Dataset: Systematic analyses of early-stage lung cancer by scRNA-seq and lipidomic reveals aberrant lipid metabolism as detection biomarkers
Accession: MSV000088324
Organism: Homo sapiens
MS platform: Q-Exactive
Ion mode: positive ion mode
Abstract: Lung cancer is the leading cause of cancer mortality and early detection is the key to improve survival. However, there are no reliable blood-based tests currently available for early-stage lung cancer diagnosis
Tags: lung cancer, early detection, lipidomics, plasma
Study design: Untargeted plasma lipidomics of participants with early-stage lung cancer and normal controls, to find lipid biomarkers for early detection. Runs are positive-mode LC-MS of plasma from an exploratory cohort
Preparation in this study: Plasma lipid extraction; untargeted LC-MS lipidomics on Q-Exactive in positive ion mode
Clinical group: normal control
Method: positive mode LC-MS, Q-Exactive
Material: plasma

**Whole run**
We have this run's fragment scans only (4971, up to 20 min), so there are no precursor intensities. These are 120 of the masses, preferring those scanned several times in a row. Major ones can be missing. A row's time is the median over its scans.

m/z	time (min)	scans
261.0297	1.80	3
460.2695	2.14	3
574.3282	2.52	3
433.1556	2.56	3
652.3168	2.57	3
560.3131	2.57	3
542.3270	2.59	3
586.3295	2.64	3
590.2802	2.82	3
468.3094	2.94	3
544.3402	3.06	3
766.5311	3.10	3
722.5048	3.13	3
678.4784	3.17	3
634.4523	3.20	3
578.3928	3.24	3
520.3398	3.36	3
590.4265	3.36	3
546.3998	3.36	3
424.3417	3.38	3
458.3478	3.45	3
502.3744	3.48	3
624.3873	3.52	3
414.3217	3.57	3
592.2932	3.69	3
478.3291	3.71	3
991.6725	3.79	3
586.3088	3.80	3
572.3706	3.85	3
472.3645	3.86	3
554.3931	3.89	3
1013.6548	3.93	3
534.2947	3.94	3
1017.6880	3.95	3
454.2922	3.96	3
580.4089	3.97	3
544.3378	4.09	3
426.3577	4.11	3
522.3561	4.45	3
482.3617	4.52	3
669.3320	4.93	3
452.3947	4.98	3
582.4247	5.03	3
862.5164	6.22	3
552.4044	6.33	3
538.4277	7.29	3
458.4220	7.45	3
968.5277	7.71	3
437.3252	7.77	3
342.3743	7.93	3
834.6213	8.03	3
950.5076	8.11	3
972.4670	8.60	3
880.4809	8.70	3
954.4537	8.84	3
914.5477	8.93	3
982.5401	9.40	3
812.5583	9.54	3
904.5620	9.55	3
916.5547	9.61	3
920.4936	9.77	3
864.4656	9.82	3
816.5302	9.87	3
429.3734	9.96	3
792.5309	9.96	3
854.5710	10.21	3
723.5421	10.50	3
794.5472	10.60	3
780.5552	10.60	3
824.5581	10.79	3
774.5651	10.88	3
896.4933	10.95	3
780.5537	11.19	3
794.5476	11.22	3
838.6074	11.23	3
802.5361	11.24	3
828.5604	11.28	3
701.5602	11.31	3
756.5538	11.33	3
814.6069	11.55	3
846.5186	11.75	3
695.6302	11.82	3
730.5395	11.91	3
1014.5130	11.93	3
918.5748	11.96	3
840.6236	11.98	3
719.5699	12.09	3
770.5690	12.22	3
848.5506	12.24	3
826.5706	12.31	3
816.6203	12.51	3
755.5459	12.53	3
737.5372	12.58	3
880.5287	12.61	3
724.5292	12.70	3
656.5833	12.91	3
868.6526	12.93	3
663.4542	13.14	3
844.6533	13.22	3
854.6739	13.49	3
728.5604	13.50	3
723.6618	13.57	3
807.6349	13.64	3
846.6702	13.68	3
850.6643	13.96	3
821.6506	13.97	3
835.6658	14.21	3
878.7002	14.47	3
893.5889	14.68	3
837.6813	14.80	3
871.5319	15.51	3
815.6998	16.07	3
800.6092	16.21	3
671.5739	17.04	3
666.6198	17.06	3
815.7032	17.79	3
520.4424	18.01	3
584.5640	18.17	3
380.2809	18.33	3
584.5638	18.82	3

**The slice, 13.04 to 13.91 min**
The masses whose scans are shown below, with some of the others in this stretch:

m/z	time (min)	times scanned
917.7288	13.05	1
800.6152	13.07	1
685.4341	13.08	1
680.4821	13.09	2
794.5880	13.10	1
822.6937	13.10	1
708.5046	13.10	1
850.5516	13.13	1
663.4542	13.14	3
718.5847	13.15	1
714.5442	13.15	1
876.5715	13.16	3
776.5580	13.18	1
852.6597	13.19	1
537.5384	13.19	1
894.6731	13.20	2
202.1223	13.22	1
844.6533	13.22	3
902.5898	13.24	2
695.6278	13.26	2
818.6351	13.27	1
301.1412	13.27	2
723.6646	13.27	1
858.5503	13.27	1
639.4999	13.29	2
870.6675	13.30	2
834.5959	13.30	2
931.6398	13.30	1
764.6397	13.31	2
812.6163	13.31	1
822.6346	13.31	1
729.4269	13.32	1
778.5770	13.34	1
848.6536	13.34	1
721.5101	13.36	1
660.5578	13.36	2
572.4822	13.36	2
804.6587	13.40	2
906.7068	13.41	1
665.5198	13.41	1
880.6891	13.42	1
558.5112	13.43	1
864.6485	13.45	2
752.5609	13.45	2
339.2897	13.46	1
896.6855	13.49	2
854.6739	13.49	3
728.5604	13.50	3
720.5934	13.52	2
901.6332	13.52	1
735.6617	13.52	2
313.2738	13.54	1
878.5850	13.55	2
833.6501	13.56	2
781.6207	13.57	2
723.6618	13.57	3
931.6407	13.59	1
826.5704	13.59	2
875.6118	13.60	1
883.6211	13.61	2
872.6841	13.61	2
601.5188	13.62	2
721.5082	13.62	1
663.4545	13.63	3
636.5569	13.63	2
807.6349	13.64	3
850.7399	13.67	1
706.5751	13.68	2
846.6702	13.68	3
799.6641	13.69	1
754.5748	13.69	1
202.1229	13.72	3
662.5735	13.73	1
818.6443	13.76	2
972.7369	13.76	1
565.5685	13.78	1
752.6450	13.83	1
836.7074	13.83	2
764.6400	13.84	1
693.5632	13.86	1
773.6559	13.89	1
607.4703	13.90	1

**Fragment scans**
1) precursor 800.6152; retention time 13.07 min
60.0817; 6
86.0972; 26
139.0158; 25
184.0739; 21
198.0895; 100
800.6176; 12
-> Tentatively CCCCCCCCC=CCCCCCCCC(=O)OCC(COP(=O)(OC)OCC[N+](C)(C)C)OC(=O)CCCCCCCC=CCCCCCCCC or a related isomer (C45H87NO8P, [M]+). (p = 0.59).
Peak assignments:
m/z 60.0817 C3H10N+
m/z 86.0972 C5H12N+
m/z 139.0158 C3H8O4P+
m/z 184.0739 C5H15NO4P+
m/z 198.0895 C6H17NO4P+
m/z 800.6176 precursor

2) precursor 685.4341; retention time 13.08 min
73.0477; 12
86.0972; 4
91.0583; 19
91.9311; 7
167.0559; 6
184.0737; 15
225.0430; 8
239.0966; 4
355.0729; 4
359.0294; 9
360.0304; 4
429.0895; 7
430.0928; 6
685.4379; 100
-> Reads as siloxane background ion. (p = 0.95)

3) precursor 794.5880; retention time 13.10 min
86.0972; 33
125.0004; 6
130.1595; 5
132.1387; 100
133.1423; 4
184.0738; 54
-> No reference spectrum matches. No confident formula. By mass alone: 132.1387 C7H18NO+, 86.0972 C5H12N+.

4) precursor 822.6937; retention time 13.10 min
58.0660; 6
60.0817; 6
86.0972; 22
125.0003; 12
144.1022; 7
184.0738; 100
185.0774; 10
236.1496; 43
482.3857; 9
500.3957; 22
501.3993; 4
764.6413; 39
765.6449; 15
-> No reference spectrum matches. No confident formula. By mass alone: 86.0972 C5H12N+, 60.0817 C3H10N+, 58.0660 C3H8N+.

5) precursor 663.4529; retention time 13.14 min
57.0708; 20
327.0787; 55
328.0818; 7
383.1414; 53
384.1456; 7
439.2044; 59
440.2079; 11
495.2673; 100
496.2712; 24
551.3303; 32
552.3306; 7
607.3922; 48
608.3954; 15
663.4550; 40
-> C42H63O4P, seen as [M+H]+. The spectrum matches Tris(2,4-di-tert-butylphenyl)phosphate, CC(C)(C)c1ccc(OP(=O)(Oc2ccc(C(C)(C)C)cc2C(C)(C)C)Oc2ccc(C(C)(C)C)cc2C(C)(C)C)c(C(C)(C)C)c1 (MSI level 2).
Peak assignments:
m/z 327.0787 C18H16O4P+
m/z 383.1414 C22H24O4P+
m/z 439.2044 C26H32O4P+
m/z 495.2673 C30H40O4P+
m/z 551.3303 C34H48O4P+
m/z 607.3922 C38H56O4P+ (loss of C4H8)
m/z 663.4550 precursor

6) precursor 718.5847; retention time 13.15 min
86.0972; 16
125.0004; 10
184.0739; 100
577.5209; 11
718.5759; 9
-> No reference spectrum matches. Ranked ion formulas (unconfirmed): C39H81N3O6P+ 0.17. By mass alone: 86.0972 C5H12N+.

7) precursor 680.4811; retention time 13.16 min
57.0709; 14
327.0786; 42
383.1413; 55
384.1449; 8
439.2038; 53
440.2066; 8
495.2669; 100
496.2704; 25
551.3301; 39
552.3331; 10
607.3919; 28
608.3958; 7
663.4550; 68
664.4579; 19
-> Elutes with scan 5, and together they fit one molecule, C42H63O4P, as [M+H]+ there and [M+NH4]+ here. Likely Tris(2,4-di-tert-butylphenyl)phosphate, CC(C)(C)c1ccc(OP(=O)(Oc2ccc(C(C)(C)C)cc2C(C)(C)C)Oc2ccc(C(C)(C)C)cc2C(C)(C)C)c(C(C)(C)C)c1 (C42H63O4P, [M+NH4]+). (p = 0.85). Class: Organic phosphoric acids and derivatives.
Possible structures for C42H63O4P [M+NH4]+ (probability):
Tris(2,4-di-tert-butylphenyl)phosphate, CC(C)(C)c1ccc(OP(=O)(Oc2ccc(C(C)(C)C)cc2C(C)(C)C)Oc2ccc(C(C)(C)C)cc2C(C)(C)C)c(C(C)(C)C)c1 (85%)
something else (15%)
Peak assignments:
m/z 57.0709 C4H9+ from *C(C)(C)C
m/z 327.0786 C18H16O4P+
m/z 383.1413 C22H24O4P+
m/z 439.2038 C26H32O4P+
m/z 495.2669 C30H40O4P+
m/z 551.3301 C34H48O4P+
m/z 607.3919 C38H56O4P+ (loss of C4H11N)
m/z 663.4550 C42H64O4P+ (loss of NH3)

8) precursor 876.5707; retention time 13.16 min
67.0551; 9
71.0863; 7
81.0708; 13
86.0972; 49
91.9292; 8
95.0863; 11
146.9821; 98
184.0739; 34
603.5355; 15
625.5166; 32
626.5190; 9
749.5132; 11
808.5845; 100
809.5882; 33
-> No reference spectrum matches. No confident formula. By mass alone: 95.0863 C7H11+, 86.0972 C5H12N+, 81.0708 C6H9+, 71.0863 C5H11+, 67.0551 C5H7+.

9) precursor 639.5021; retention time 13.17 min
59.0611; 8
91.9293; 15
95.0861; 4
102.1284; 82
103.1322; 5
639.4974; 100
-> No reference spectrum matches. No confident formula. By mass alone: 102.1284 C6H16N+, 59.0611 C2H7N2+.

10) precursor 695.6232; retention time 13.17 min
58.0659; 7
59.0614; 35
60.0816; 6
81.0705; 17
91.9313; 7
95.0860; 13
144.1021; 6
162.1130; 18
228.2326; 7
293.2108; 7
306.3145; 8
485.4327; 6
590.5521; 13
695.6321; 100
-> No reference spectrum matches. No confident formula. By mass alone: 95.0860 C7H11+, 81.0705 C6H9+, 60.0816 C3H10N+, 59.0614 C2H7N2+, 58.0659 C3H8N+.

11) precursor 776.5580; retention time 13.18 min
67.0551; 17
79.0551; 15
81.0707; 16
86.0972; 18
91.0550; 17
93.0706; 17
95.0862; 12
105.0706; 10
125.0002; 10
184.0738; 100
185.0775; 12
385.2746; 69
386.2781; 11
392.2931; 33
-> Best ion formula, uncertain: C45H79NO7P+. (p = 0.85). Class: Glycerophospholipids.
Peak assignments:
m/z 67.0551 C5H7+
m/z 79.0551 C6H7+
m/z 81.0707 C6H9+
m/z 86.0972 C5H12N+
m/z 91.0550 C7H7+
m/z 93.0706 C7H9+
m/z 95.0862 C7H11+
m/z 105.0706 C8H9+
m/z 125.0002 C2H6O4P+
m/z 184.0738 C5H15NO4P+
m/z 392.2931 C20H43NO4P+

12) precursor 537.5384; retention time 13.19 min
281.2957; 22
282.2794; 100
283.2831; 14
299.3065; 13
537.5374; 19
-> Tentatively N-[2-(hexadecanoylamino)ethyl]hexadecanamide, CCCCCCCCCCCCCCCC(=O)NCCNC(=O)CCCCCCCCCCCCCCC or a related isomer (C34H68N2O2, [M+H]+). (p = 0.68). Class: Fatty Acyls.
Peak assignments:
m/z 281.2957 C18H37N2+
m/z 282.2794 C18H36NO+
m/z 299.3065 C18H39N2O+
m/z 537.5374 precursor

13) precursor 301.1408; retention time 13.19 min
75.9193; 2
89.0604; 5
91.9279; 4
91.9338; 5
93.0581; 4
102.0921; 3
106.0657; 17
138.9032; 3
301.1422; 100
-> Best ion formula, uncertain: C16H22NaO4+. Possibly formed in the source.

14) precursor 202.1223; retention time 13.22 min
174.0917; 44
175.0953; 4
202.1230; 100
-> [M+H]+ of C13H15NO; best candidate, uncertain: 6-ethoxy-2,4-dimethylquinoline, CCOc1ccc2nc(C)cc(C)c2c1. (p = 0.66).
Possible structures for C13H15NO [M+H]+ (probability):
6-ethoxy-2,4-dimethylquinoline, CCOc1ccc2nc(C)cc(C)c2c1 (66%)
something else (34%)
Peak assignments:
m/z 174.0917 C11H12NO+ (loss of C2H4)
m/z 202.1230 precursor

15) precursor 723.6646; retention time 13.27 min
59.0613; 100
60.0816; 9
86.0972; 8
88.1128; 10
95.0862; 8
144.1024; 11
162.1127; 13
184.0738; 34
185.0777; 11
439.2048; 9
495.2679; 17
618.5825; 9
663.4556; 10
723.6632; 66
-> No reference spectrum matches. No confident formula. By mass alone: 95.0862 C7H11+, 88.1128 C5H14N+, 86.0972 C5H12N+, 60.0816 C3H10N+, 59.0613 C2H7N2+.

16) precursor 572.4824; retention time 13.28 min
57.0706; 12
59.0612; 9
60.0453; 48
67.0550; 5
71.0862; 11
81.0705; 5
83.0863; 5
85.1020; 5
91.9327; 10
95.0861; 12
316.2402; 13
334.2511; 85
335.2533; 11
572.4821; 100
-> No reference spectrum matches. Ranked ion formulas (unconfirmed): C33H67NO4P+ 0.09. By mass alone: 95.0861 C7H11+, 85.1020 C6H13+, 83.0863 C6H11+, 81.0705 C6H9+, 71.0862 C5H11+, 67.0550 C5H7+, 60.0453 C2H6NO+, 59.0612 C2H7N2+, 57.0706 C4H9+.

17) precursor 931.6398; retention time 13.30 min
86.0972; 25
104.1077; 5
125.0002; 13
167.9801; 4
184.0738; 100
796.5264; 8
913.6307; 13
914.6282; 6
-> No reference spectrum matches. No confident formula. Mass differences fit H2O to 913.6307. By mass alone: 104.1077 C5H14NO+, 86.0972 C5H12N+.

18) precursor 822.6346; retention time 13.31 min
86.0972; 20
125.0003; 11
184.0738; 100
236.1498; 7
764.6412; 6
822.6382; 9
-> Likely the lipid PC O-40:5 (C48H88NO7P, [M+H]+). (p = 0.88).
Peak assignments:
m/z 86.0972 C5H12N+
m/z 125.0003 C2H6O4P+
m/z 184.0738 C5H15NO4P+
m/z 822.6382 precursor

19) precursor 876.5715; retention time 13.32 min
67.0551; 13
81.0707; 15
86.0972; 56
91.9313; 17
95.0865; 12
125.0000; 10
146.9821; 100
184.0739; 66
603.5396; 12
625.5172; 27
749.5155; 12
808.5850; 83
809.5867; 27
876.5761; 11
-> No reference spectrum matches. No confident formula. By mass alone: 95.0865 C7H11+, 86.0972 C5H12N+, 81.0707 C6H9+, 67.0551 C5H7+.

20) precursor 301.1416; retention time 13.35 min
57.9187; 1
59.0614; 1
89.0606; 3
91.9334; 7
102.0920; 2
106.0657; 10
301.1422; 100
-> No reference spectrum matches. No confident formula. By mass alone: 106.0657 C7H8N+, 89.0606 C4H9O2+, 59.0614 C2H7N2+. Possible markers: 89.0606 (polyethylene glycol unit).

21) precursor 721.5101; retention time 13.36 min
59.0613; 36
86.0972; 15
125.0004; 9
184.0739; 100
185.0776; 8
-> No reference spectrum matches. No confident formula. By mass alone: 86.0972 C5H12N+, 59.0613 C2H7N2+.

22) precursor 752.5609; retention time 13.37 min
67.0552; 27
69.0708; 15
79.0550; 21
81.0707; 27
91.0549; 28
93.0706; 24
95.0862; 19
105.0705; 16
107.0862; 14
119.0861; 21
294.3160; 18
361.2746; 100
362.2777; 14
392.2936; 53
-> A weak lead: PE O-38:5, C43H78NO7P, [M+H]+. (p = 0.56).
Peak assignments:
m/z 67.0552 C5H7+
m/z 69.0708 C5H9+
m/z 79.0550 C6H7+
m/z 81.0707 C6H9+
m/z 91.0549 C7H7+
m/z 93.0706 C7H9+
m/z 95.0862 C7H11+
m/z 105.0705 C8H9+
m/z 107.0862 C8H11+
m/z 119.0861 C9H11+
m/z 294.3160 C20H40N+
m/z 361.2746 C23H37O3+
m/z 392.2936 C20H43NO4P+

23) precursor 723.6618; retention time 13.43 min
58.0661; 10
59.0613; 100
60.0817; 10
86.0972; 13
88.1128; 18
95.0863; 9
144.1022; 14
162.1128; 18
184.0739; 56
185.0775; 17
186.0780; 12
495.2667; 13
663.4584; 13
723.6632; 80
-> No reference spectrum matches. No confident formula. By mass alone: 95.0863 C7H11+, 88.1128 C5H14N+, 86.0972 C5H12N+, 60.0817 C3H10N+, 59.0613 C2H7N2+, 58.0661 C3H8N+.

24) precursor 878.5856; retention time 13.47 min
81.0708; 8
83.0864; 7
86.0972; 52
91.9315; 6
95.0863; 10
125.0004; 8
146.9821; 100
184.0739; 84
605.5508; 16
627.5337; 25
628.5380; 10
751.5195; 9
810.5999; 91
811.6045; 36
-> Best ion formula, uncertain: C47H86NNaO10P+. Another ion of the same compound would help confirm this. (p = 0.74).
Peak assignments:
m/z 81.0708 C6H9+
m/z 83.0864 C6H11+
m/z 86.0972 C5H12N+
m/z 95.0863 C7H11+
m/z 146.9821 C2H5NaO4P+

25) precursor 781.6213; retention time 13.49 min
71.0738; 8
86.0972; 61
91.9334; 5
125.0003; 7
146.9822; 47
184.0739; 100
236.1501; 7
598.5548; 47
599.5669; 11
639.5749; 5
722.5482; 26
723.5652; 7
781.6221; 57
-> Best ion formula, uncertain: C43H87N2NaO6P+. (p = 0.75).
Peak assignments:
m/z 86.0972 C5H12N+
m/z 722.5482 C40H78NNaO6P+ (loss of C3H9N)
m/z 723.5652 C41H81NaO6P+ (loss of C2H6N2)
m/z 781.6221 precursor

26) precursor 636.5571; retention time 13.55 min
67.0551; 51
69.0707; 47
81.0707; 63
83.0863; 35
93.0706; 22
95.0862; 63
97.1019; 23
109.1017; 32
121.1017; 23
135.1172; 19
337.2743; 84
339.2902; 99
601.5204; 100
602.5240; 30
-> The fragments point to diacylglycerol: DG 18:1_18:2, C39H70O5, [M+NH4]+. Chain lengths come from the fragments; sn-positions and double-bond positions are open.
Peak assignments:
m/z 67.0551 C5H7+
m/z 69.0707 C5H9+
m/z 81.0707 C6H9+
m/z 83.0863 C6H11+
m/z 93.0706 C7H9+
m/z 95.0862 C7H11+
m/z 97.1019 C7H13+
m/z 109.1017 C8H13+
m/z 121.1017 C9H13+
m/z 135.1172 C10H15+
m/z 337.2743 C21H37O3+
m/z 339.2902 C21H39O3+
m/z 601.5204 C39H69O4+ (loss of H2O + NH3)

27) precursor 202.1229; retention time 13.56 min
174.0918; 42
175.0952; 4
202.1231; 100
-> [M+H]+ of C13H15NO; best candidate, uncertain: 6-ethoxy-2,4-dimethylquinoline, CCOc1ccc2nc(C)cc(C)c2c1. (p = 0.67). Class: Quinolines and derivatives.
Possible structures for C13H15NO [M+H]+ (probability):
6-ethoxy-2,4-dimethylquinoline, CCOc1ccc2nc(C)cc(C)c2c1 (67%)
something else (33%)
Peak assignments:
m/z 174.0918 C11H12NO+ (loss of C2H4)
m/z 202.1231 precursor

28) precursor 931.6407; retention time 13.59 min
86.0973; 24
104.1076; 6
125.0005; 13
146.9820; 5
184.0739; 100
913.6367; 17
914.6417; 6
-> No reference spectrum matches. No confident formula. Mass differences fit H2O to 913.6367. By mass alone: 104.1076 C5H14NO+, 86.0973 C5H12N+.

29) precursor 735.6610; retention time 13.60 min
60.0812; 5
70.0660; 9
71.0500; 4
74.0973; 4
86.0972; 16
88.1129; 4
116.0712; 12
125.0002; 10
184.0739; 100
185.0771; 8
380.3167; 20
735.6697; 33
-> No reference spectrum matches. No confident formula. By mass alone: 116.0712 C5H10NO2+, 86.0972 C5H12N+, 70.0660 C4H8N+, 60.0812 C3H10N+.

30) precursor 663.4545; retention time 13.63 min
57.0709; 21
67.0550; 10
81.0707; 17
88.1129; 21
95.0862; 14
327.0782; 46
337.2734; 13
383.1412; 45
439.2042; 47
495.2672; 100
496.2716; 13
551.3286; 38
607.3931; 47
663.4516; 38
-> Likely Tris(2,4-di-tert-butylphenyl)phosphate, CC(C)(C)c1ccc(OP(=O)(Oc2ccc(C(C)(C)C)cc2C(C)(C)C)Oc2ccc(C(C)(C)C)cc2C(C)(C)C)c(C(C)(C)C)c1 or a close isomer (C42H63O4P, [M+H]+). (p = 0.75).
Possible structures for C42H63O4P [M+H]+ (probability):
Tris(2,4-di-tert-butylphenyl)phosphate, CC(C)(C)c1ccc(OP(=O)(Oc2ccc(C(C)(C)C)cc2C(C)(C)C)Oc2ccc(C(C)(C)C)cc2C(C)(C)C)c(C(C)(C)C)c1 (41%)
something else (59%)
Peak assignments:
m/z 57.0709 C4H9+
m/z 67.0550 C5H7+
m/z 81.0707 C6H9+
m/z 95.0862 C7H11+
m/z 327.0782 C18H16O4P+
m/z 383.1412 C22H24O4P+
m/z 439.2042 C26H32O4P+
m/z 495.2672 C30H40O4P+
m/z 551.3286 C34H48O4P+
m/z 607.3931 C38H56O4P+ (loss of C4H8)
m/z 663.4516 precursor

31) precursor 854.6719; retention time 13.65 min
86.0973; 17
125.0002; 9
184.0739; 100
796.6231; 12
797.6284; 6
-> Best ion formula, uncertain: C49H93NO8P+.
Peak assignments:
m/z 86.0973 C5H12N+
m/z 125.0002 C2H6O4P+
m/z 184.0739 C5H15NO4P+
m/z 796.6231 C46H87NO7P+ (loss of C3H6O)

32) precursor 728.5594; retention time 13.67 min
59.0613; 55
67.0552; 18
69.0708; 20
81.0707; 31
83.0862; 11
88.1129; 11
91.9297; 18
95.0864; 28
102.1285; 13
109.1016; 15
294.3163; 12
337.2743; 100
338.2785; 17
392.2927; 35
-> C41H79NO7P+; most likely C41H78NO7P as [M+H]+. No structure assigned. (p = 0.91).
Peak assignments:
m/z 67.0552 C5H7+
m/z 69.0708 C5H9+
m/z 81.0707 C6H9+
m/z 83.0862 C6H11+
m/z 88.1129 C5H14N+
m/z 95.0864 C7H11+
m/z 102.1285 C6H16N+
m/z 109.1016 C8H13+
m/z 294.3163 C20H40N+
m/z 337.2743 C21H37O3+
m/z 392.2927 C20H43NO4P+

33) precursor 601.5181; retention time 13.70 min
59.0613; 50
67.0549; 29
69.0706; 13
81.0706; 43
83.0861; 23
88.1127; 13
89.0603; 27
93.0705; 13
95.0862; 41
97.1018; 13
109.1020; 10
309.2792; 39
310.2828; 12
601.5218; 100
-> Appears at about the same time as scan 26, and together they fit one molecule, C39H70O5, as [M+NH4]+ there and [M+H-H2O]+ here. Going by this scan only: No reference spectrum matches. No confident formula. By mass alone: 109.1020 C8H13+, 97.1018 C7H13+, 95.0862 C7H11+, 93.0705 C7H9+, 89.0603 C4H9O2+, 88.1127 C5H14N+, 83.0861 C6H11+, 81.0706 C6H9+, 69.0706 C5H9+, 67.0549 C5H7+, 59.0613 C2H7N2+. Possible markers: 89.0603 (polyethylene glycol unit).

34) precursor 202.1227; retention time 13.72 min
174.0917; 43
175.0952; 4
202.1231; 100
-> [M+H]+ of C13H15NO; best candidate, uncertain: 6-ethoxy-2,4-dimethylquinoline, CCOc1ccc2nc(C)cc(C)c2c1. (p = 0.67).
Possible structures for C13H15NO [M+H]+ (probability):
6-ethoxy-2,4-dimethylquinoline, CCOc1ccc2nc(C)cc(C)c2c1 (67%)
something else (33%)
Peak assignments:
m/z 174.0917 C11H12NO+ (loss of C2H4)
m/z 202.1231 precursor

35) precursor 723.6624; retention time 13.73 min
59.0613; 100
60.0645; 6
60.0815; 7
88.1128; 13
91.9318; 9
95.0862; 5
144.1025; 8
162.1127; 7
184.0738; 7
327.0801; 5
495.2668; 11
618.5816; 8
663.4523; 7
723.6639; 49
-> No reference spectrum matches. Ranked ion formulas (unconfirmed): C44H87N2O5+ 0.12. By mass alone: 95.0862 C7H11+, 88.1128 C5H14N+, 60.0815 C3H10N+, 59.0613 C2H7N2+.

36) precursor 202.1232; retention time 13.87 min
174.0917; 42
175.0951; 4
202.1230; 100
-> [M+H]+ of C13H15NO; best candidate, uncertain: 6-ethoxy-2,4-dimethylquinoline, CCOc1ccc2nc(C)cc(C)c2c1. (p = 0.67).
Possible structures for C13H15NO [M+H]+ (probability):
6-ethoxy-2,4-dimethylquinoline, CCOc1ccc2nc(C)cc(C)c2c1 (67%)
something else (33%)
Peak assignments:
m/z 174.0917 C11H12NO+ (loss of C2H4)
m/z 202.1230 precursor

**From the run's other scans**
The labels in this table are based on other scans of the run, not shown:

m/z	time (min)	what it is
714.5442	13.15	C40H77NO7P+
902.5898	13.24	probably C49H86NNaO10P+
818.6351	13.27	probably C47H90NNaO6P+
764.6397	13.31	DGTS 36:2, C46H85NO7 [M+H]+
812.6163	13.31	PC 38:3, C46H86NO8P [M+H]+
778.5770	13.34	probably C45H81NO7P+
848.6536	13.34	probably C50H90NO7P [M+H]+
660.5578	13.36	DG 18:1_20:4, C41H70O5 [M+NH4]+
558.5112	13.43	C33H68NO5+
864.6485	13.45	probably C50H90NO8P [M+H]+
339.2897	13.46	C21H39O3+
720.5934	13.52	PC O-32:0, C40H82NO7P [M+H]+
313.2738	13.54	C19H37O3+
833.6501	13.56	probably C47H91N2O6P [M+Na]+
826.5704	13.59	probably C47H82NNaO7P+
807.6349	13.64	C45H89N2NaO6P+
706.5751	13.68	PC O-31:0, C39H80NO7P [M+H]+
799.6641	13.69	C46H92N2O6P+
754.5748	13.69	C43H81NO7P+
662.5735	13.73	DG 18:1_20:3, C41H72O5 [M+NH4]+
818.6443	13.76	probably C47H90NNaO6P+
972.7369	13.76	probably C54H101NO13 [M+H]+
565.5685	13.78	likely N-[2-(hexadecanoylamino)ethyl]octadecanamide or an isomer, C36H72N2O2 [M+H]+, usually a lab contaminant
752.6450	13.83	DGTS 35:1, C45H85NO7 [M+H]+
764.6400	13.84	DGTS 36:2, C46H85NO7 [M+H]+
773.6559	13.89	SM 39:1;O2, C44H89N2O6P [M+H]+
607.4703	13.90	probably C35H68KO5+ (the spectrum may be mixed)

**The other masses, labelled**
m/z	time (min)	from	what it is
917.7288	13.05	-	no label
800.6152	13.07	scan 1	tentatively CCCCCCCCC=CCCCCCCCC(=O)OCC(COP(=O)(OC)OCC[N+](C)(C)C)OC(=O)CCCCCCCC=CCCCCCCCC or an isomer, C45H87NO8P [M]+
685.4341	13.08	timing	probably [M+Na]+ of the molecule that gives 663.4542 (putatively Tris(2,4-di-tert-butylphenyl)phosphate), usually a lab contaminant
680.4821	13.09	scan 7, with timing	probably [M+NH4]+ of the molecule that gives 663.4542 (putatively Tris(2,4-di-tert-butylphenyl)phosphate), usually a lab contaminant
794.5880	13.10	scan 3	no label
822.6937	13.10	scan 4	no label
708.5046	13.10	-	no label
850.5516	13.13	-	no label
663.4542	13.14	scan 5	putatively Tris(2,4-di-tert-butylphenyl)phosphate, C42H63O4P [M+H]+, usually a lab contaminant
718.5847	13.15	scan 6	no label
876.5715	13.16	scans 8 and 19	no label
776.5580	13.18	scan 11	tentatively C45H79NO7P+
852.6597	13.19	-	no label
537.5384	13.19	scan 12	tentatively N-[2-(hexadecanoylamino)ethyl]hexadecanamide or an isomer, C34H68N2O2 [M+H]+, usually a lab contaminant
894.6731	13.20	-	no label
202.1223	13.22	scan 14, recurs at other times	tentatively 6-ethoxy-2,4-dimethylquinoline, C13H15NO [M+H]+ (perhaps background, or a peak's tail)
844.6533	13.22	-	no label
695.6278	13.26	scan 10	no label
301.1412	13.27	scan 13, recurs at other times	tentatively C16H22NaO4+ (perhaps background, or a peak's tail)
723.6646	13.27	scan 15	no label
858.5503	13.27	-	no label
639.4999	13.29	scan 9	no label
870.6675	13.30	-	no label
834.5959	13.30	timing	probably [M+Na]+ of the molecule that gives 812.6163 (PC 38:3)
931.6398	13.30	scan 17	no label
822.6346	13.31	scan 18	likely PC O-40:5, C48H88NO7P [M+H]+
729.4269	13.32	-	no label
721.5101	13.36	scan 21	no label
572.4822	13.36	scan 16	no label
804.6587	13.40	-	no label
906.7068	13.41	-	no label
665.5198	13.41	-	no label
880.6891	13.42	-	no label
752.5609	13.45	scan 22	tentatively PE O-38:5, C43H78NO7P [M+H]+
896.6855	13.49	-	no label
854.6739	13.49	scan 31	tentatively C49H93NO8P+
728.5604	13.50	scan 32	probably C41H78NO7P [M+H]+
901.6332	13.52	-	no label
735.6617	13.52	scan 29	no label
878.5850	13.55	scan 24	tentatively C47H86NNaO10P+
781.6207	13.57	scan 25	tentatively C43H87N2NaO6P+
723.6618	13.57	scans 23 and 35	no label
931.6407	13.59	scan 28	no label
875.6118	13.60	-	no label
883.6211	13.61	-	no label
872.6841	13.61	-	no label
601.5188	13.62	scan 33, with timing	probably [M+H-H2O]+ of the molecule that gives 636.5569 (DG 18:1_18:2)
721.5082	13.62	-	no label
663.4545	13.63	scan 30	likely Tris(2,4-di-tert-butylphenyl)phosphate or an isomer, C42H63O4P [M+H]+, usually a lab contaminant
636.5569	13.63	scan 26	DG 18:1_18:2, C39H70O5 [M+NH4]+
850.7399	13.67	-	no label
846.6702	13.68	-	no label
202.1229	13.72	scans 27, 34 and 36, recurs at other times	tentatively 6-ethoxy-2,4-dimethylquinoline, C13H15NO [M+H]+ (perhaps background, or a peak's tail)
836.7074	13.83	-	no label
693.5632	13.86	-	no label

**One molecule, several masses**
- At 13.14 min, 3 masses probably come from one molecule, putatively Tris(2,4-di-tert-butylphenyl)phosphate (C42H63O4P), usually a lab contaminant: 663.4542 [M+H]+, 685.4341 [M+Na]+ and 680.4821 [M+NH4]+.
- At 13.31 min, 2 masses probably come from one molecule, PC 38:3 (C46H86NO8P): 812.6163 [M+H]+ and 834.5959 [M+Na]+.
- At 13.63 min, 2 masses probably come from one molecule, DG 18:1_18:2 (C39H70O5): 636.5569 [M+NH4]+ and 601.5188 [M+H-H2O]+.